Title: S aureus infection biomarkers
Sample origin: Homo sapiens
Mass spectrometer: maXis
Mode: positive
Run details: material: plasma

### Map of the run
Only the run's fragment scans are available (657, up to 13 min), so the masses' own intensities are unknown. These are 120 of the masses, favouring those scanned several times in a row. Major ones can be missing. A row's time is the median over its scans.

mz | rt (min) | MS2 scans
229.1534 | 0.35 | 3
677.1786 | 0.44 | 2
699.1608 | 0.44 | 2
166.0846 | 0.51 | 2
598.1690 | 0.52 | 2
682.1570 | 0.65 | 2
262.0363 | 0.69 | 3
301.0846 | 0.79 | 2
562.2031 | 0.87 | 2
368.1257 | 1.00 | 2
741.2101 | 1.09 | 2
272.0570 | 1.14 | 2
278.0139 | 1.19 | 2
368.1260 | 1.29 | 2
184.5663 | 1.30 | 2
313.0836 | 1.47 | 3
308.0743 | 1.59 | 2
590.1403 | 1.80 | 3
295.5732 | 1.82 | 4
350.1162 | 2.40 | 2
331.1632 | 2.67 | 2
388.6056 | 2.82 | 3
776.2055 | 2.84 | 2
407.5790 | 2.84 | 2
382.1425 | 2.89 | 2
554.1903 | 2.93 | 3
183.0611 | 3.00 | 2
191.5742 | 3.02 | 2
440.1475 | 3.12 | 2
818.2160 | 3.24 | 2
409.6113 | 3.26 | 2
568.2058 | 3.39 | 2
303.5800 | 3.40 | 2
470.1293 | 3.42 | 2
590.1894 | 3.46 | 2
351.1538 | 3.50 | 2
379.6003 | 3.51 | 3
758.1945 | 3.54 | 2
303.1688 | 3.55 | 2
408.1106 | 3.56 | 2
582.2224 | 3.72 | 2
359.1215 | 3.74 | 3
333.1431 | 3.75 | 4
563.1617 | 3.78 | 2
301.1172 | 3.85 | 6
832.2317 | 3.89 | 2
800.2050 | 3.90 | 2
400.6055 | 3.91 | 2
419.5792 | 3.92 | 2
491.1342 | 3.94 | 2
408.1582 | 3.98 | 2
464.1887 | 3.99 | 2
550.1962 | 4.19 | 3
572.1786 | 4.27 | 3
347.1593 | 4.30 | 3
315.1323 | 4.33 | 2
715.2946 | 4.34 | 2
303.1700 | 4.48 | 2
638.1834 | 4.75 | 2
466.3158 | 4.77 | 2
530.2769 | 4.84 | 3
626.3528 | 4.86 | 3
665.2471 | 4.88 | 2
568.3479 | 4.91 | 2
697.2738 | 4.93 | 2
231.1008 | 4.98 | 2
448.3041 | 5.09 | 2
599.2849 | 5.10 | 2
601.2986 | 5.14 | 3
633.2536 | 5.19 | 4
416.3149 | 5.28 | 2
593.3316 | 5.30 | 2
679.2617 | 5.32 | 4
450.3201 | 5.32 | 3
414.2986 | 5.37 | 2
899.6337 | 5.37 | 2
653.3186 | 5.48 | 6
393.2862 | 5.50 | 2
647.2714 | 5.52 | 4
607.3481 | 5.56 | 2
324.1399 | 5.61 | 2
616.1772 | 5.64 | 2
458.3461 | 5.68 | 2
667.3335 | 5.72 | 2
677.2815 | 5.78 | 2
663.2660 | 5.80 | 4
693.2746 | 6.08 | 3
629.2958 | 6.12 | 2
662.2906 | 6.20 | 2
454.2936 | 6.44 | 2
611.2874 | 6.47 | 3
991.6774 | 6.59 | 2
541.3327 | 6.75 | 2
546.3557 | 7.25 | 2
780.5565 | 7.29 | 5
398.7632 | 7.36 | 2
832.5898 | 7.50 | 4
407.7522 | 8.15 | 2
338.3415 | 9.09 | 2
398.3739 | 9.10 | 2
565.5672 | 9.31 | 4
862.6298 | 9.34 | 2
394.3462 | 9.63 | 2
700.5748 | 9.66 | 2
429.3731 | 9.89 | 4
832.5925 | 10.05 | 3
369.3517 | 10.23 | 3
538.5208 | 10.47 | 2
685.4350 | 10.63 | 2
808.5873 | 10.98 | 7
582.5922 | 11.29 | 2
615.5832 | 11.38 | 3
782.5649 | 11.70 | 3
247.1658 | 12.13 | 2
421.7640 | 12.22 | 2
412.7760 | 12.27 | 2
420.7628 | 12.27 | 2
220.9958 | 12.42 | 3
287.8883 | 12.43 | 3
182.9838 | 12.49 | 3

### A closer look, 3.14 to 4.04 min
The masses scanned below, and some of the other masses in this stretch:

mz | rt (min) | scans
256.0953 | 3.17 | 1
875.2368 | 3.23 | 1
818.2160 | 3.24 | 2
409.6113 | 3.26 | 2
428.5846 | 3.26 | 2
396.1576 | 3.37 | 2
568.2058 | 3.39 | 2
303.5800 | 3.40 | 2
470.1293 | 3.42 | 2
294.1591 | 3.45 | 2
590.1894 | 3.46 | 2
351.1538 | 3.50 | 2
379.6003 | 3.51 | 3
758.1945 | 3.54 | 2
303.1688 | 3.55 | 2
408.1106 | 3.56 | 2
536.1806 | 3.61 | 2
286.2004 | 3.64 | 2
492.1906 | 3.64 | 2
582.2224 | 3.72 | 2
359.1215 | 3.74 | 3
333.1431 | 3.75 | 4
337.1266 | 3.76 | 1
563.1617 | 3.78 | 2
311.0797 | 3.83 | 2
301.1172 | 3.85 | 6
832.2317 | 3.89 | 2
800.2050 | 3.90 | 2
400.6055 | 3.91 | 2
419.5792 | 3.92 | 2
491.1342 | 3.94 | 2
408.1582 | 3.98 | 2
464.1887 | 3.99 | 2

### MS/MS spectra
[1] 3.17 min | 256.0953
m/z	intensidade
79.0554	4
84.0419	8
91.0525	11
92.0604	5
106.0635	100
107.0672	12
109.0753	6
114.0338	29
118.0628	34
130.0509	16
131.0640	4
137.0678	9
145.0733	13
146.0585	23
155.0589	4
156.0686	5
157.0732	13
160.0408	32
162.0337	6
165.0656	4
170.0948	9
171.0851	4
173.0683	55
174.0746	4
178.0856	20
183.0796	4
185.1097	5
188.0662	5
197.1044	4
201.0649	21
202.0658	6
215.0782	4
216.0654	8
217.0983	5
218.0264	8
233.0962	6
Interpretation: No formula scored well. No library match.

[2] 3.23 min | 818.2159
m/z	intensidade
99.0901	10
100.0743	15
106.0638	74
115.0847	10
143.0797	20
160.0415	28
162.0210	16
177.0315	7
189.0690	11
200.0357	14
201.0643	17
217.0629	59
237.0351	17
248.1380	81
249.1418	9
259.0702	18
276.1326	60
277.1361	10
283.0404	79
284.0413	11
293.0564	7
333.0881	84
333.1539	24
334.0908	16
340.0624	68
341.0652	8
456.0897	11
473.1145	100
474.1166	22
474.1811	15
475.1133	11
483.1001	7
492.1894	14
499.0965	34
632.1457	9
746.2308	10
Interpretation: Small ions: 115.0847 C5H11N2O+, 99.0901 C5H11N2+. No formula scored well. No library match.

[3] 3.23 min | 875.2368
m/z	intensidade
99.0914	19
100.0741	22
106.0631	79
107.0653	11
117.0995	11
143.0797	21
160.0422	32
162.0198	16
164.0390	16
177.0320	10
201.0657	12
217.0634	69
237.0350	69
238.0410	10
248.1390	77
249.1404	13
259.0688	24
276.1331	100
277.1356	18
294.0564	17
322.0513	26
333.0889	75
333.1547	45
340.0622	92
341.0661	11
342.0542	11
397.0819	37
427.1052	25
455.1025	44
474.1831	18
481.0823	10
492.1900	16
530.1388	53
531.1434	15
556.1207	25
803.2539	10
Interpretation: Small ions: 99.0914 C5H11N2+. No formula scored well. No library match.

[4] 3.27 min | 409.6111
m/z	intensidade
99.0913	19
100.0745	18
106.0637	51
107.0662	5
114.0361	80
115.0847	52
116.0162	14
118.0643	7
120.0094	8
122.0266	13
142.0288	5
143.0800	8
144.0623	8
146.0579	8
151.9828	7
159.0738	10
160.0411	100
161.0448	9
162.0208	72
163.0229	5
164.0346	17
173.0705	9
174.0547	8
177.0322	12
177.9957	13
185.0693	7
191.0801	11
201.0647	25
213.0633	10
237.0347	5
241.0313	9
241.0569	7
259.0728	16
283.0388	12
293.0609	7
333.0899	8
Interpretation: Small ions: 115.0847 C5H11N2O+, 99.0913 C5H11N2+. No formula scored well. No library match.

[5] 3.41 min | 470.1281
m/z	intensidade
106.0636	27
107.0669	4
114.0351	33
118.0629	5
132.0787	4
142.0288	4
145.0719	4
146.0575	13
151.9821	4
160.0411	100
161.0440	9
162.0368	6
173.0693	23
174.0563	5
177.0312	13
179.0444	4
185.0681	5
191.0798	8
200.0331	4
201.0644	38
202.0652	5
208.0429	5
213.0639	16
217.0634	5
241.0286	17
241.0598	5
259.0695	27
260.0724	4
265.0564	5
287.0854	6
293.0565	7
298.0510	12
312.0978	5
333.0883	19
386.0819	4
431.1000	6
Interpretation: Probably not a sample metabolite as such: calcium adduct ion, CaC15H27N4O9Na+.

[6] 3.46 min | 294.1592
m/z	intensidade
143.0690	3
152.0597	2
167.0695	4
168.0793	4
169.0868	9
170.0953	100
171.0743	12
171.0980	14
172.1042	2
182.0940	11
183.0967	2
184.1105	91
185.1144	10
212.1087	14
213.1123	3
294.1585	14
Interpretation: Fragment formulas: 184.1105 C13H14N+, 170.0953 C12H12N+. Level 2: ondansetron | C18H19N3O | [M+H]+ | Cc1nccn1CC1CCc2c(c3ccccc3n2C)C1=O. Belongs to Organoheterocyclic compounds / Indoles and derivatives.

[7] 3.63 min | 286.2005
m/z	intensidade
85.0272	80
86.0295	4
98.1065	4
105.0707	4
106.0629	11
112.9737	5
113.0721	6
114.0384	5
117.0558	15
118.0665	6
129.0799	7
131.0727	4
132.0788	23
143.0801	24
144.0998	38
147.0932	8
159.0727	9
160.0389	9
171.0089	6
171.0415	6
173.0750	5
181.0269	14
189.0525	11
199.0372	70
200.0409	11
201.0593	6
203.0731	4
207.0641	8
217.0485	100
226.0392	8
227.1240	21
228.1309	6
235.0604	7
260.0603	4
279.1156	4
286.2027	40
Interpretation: Assigned product ions: 144.0998 C7H14NO2+, 132.0788 C9H10N+, 85.0272 C4H5O2+. [M+H]+ of CAR 8:1, C15H27NO4 (rule-based lipid annotation).

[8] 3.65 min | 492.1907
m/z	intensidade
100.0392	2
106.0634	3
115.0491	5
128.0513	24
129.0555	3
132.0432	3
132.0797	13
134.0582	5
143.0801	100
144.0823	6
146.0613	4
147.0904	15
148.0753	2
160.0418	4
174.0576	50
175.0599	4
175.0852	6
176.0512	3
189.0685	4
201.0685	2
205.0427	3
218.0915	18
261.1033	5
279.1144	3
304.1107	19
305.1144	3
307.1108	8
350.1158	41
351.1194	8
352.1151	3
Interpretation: Assigned ions: 174.0576 C7H12NO2S+, 143.0801 C6H11N2O2+. Likely CCN1CCN(C(=O)NC(C(=O)NCC2NC(C(=O)O)C(C)(C)S2)c2ccccc2)C(=O)C1=O (C22H29N5O6S, [M+H]+). Likely class: Carboxylic acids and derivatives.
Possible structures for C22H29N5O6S [M+H]+ (probability):
CCN1CCN(C(=O)NC(C(=O)NCC2NC(C(=O)O)C(C)(C)S2)c2ccccc2)C(=O)C1=O 0.75
not listed 0.25

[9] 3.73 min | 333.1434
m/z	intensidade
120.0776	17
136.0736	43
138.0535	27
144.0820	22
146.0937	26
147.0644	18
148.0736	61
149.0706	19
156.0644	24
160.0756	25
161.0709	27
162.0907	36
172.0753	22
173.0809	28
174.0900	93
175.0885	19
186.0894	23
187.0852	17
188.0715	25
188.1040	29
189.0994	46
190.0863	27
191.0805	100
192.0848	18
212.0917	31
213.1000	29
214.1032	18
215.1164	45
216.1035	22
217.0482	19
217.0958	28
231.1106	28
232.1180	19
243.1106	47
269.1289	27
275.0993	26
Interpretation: Neutral losses: CH2O2 + H2O to 269.1289, C6H10O4 to 187.0852. Fragment formulas: 243.1106 C14H15N2O2+, 215.1164 C13H15N2O+, 191.0805 C10H11N2O2+, 189.0994 C11H13N2O+, 174.0900 C11H12NO+, 148.0736 C9H10NO+. Best ion formula, uncertain: C17H21N2O5+.

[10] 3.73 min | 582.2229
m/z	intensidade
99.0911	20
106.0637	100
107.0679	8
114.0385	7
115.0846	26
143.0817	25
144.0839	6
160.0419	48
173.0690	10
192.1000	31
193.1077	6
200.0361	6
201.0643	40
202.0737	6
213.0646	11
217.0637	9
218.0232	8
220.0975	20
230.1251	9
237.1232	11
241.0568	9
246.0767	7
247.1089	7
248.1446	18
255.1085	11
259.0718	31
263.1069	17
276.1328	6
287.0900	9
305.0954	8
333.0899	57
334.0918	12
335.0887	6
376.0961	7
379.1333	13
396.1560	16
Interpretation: Peaks explained: 192.1000 C11H14NO2+, 160.0419 C6H10NO2S+, 143.0817 C6H11N2O2+, 106.0637 C7H8N+. Likely formula C25H35N5O9S ([M+H]+, ion C25H36N5O9S+).
Possible structures for C25H35N5O9S [M+H]+ (probability):
CCOC(=O)C(NC(=O)C(NC(=O)NCCN(CC)C(=O)C(=O)O)c1ccccc1)C1NC(C(=O)O)C(C)(C)S1 (in silico) 0.15
not listed 0.85

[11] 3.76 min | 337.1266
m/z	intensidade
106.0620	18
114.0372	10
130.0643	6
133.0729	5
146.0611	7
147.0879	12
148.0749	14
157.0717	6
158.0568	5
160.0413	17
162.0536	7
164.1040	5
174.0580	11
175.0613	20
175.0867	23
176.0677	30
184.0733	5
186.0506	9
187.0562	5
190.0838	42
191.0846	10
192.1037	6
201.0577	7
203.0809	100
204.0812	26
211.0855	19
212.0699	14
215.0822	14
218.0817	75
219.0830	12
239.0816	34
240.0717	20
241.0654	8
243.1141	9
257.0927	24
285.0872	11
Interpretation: No formula scored well. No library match.

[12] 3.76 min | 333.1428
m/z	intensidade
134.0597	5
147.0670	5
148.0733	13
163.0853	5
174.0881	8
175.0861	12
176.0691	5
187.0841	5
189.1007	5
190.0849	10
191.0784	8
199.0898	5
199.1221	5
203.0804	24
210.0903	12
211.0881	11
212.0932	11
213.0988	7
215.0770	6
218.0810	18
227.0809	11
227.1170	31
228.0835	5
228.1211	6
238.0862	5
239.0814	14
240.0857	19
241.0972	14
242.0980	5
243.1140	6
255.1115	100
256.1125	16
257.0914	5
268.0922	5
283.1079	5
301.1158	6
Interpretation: Peaks explained: 255.1115 C15H15N2O2+, 227.1170 C14H15N2O+. Likely formula C17H20N2O5 ([M+H]+, ion C17H21N2O5+).

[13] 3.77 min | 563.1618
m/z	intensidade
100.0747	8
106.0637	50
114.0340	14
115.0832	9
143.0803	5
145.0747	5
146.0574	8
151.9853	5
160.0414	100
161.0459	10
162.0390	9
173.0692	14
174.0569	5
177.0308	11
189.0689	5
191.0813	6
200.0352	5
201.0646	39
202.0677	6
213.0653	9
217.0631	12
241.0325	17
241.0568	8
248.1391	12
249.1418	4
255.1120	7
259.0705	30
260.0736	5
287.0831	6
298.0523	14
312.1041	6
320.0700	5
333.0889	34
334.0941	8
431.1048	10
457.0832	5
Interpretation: Fragment formulas: 173.0692 C10H9N2O+, 160.0414 C6H10NO2S+, 106.0637 C7H8N+, 100.0747 C5H10NO+. [M+H]+ of C25H30N4O7S2; a weak lead is CC1(C)SC2CC(=O)N2C1C(=O)OCOC(=O)C1N2C(=O)C(NC(=O)C(N)c3ccccc3)C2SC1(C)C or something close to it.

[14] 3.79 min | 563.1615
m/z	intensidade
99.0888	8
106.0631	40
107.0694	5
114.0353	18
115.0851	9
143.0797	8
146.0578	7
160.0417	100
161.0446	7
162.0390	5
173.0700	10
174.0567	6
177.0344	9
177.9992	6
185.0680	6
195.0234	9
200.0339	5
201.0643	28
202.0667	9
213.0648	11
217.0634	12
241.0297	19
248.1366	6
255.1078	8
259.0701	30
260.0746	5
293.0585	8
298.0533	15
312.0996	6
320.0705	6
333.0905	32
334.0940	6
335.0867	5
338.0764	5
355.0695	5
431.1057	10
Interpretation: Assigned ions: 160.0417 C6H10NO2S+, 114.0353 C5H8NS+, 106.0631 C7H8N+. [M+H]+ of C25H30N4O7S2; a weak lead is CC1(C)SC2CC(=O)N2C1C(=O)OCOC(=O)C1N2C(=O)C(NC(=O)C(N)c3ccccc3)C2SC1(C)C or something close to it.

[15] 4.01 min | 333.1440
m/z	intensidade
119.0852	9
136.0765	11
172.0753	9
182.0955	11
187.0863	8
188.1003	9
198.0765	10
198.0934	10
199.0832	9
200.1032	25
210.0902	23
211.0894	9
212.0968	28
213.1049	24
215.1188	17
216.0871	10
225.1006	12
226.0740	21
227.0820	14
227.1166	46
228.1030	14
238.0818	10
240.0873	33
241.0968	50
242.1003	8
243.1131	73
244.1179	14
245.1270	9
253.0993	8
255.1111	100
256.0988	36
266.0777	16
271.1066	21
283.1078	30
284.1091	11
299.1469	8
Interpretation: Best ion formula, uncertain: C17H21N2O5+. Another ion of the same compound would help confirm this.

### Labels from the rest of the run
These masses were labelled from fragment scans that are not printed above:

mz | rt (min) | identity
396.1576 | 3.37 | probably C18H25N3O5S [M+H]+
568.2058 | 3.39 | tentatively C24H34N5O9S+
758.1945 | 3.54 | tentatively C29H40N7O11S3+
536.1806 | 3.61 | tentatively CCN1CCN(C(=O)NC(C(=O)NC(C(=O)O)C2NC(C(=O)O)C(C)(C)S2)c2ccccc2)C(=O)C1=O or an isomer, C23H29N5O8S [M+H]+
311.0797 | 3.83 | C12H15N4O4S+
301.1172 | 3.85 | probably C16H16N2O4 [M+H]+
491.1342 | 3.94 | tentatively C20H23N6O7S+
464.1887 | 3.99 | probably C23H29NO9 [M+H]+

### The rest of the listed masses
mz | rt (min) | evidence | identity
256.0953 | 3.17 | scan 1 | unassigned
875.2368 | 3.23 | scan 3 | unassigned
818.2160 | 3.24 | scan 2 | unassigned
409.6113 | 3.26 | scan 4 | unassigned
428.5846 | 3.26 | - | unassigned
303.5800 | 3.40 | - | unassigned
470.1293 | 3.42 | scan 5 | probably a calcium adduct ion
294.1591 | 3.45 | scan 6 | putatively ondansetron, C18H19N3O [M+H]+
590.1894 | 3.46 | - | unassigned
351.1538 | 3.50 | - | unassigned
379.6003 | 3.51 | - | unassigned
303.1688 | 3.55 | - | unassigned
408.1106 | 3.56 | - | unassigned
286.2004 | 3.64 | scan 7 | CAR 8:1, C15H27NO4 [M+H]+
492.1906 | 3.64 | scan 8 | likely CCN1CCN(C(=O)NC(C(=O)NCC2NC(C(=O)O)C(C)(C)S2)c2ccccc2)C(=O)C1=O, C22H29N5O6S [M+H]+
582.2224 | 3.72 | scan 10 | probably C25H35N5O9S [M+H]+
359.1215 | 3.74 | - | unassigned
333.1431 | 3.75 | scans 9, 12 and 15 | probably C17H20N2O5 [M+H]+
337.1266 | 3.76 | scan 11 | unassigned
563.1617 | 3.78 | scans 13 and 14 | tentatively CC1(C)SC2CC(=O)N2C1C(=O)OCOC(=O)C1N2C(=O)C(NC(=O)C(N)c3ccccc3)C2SC1(C)C or an isomer, C25H30N4O7S2 [M+H]+
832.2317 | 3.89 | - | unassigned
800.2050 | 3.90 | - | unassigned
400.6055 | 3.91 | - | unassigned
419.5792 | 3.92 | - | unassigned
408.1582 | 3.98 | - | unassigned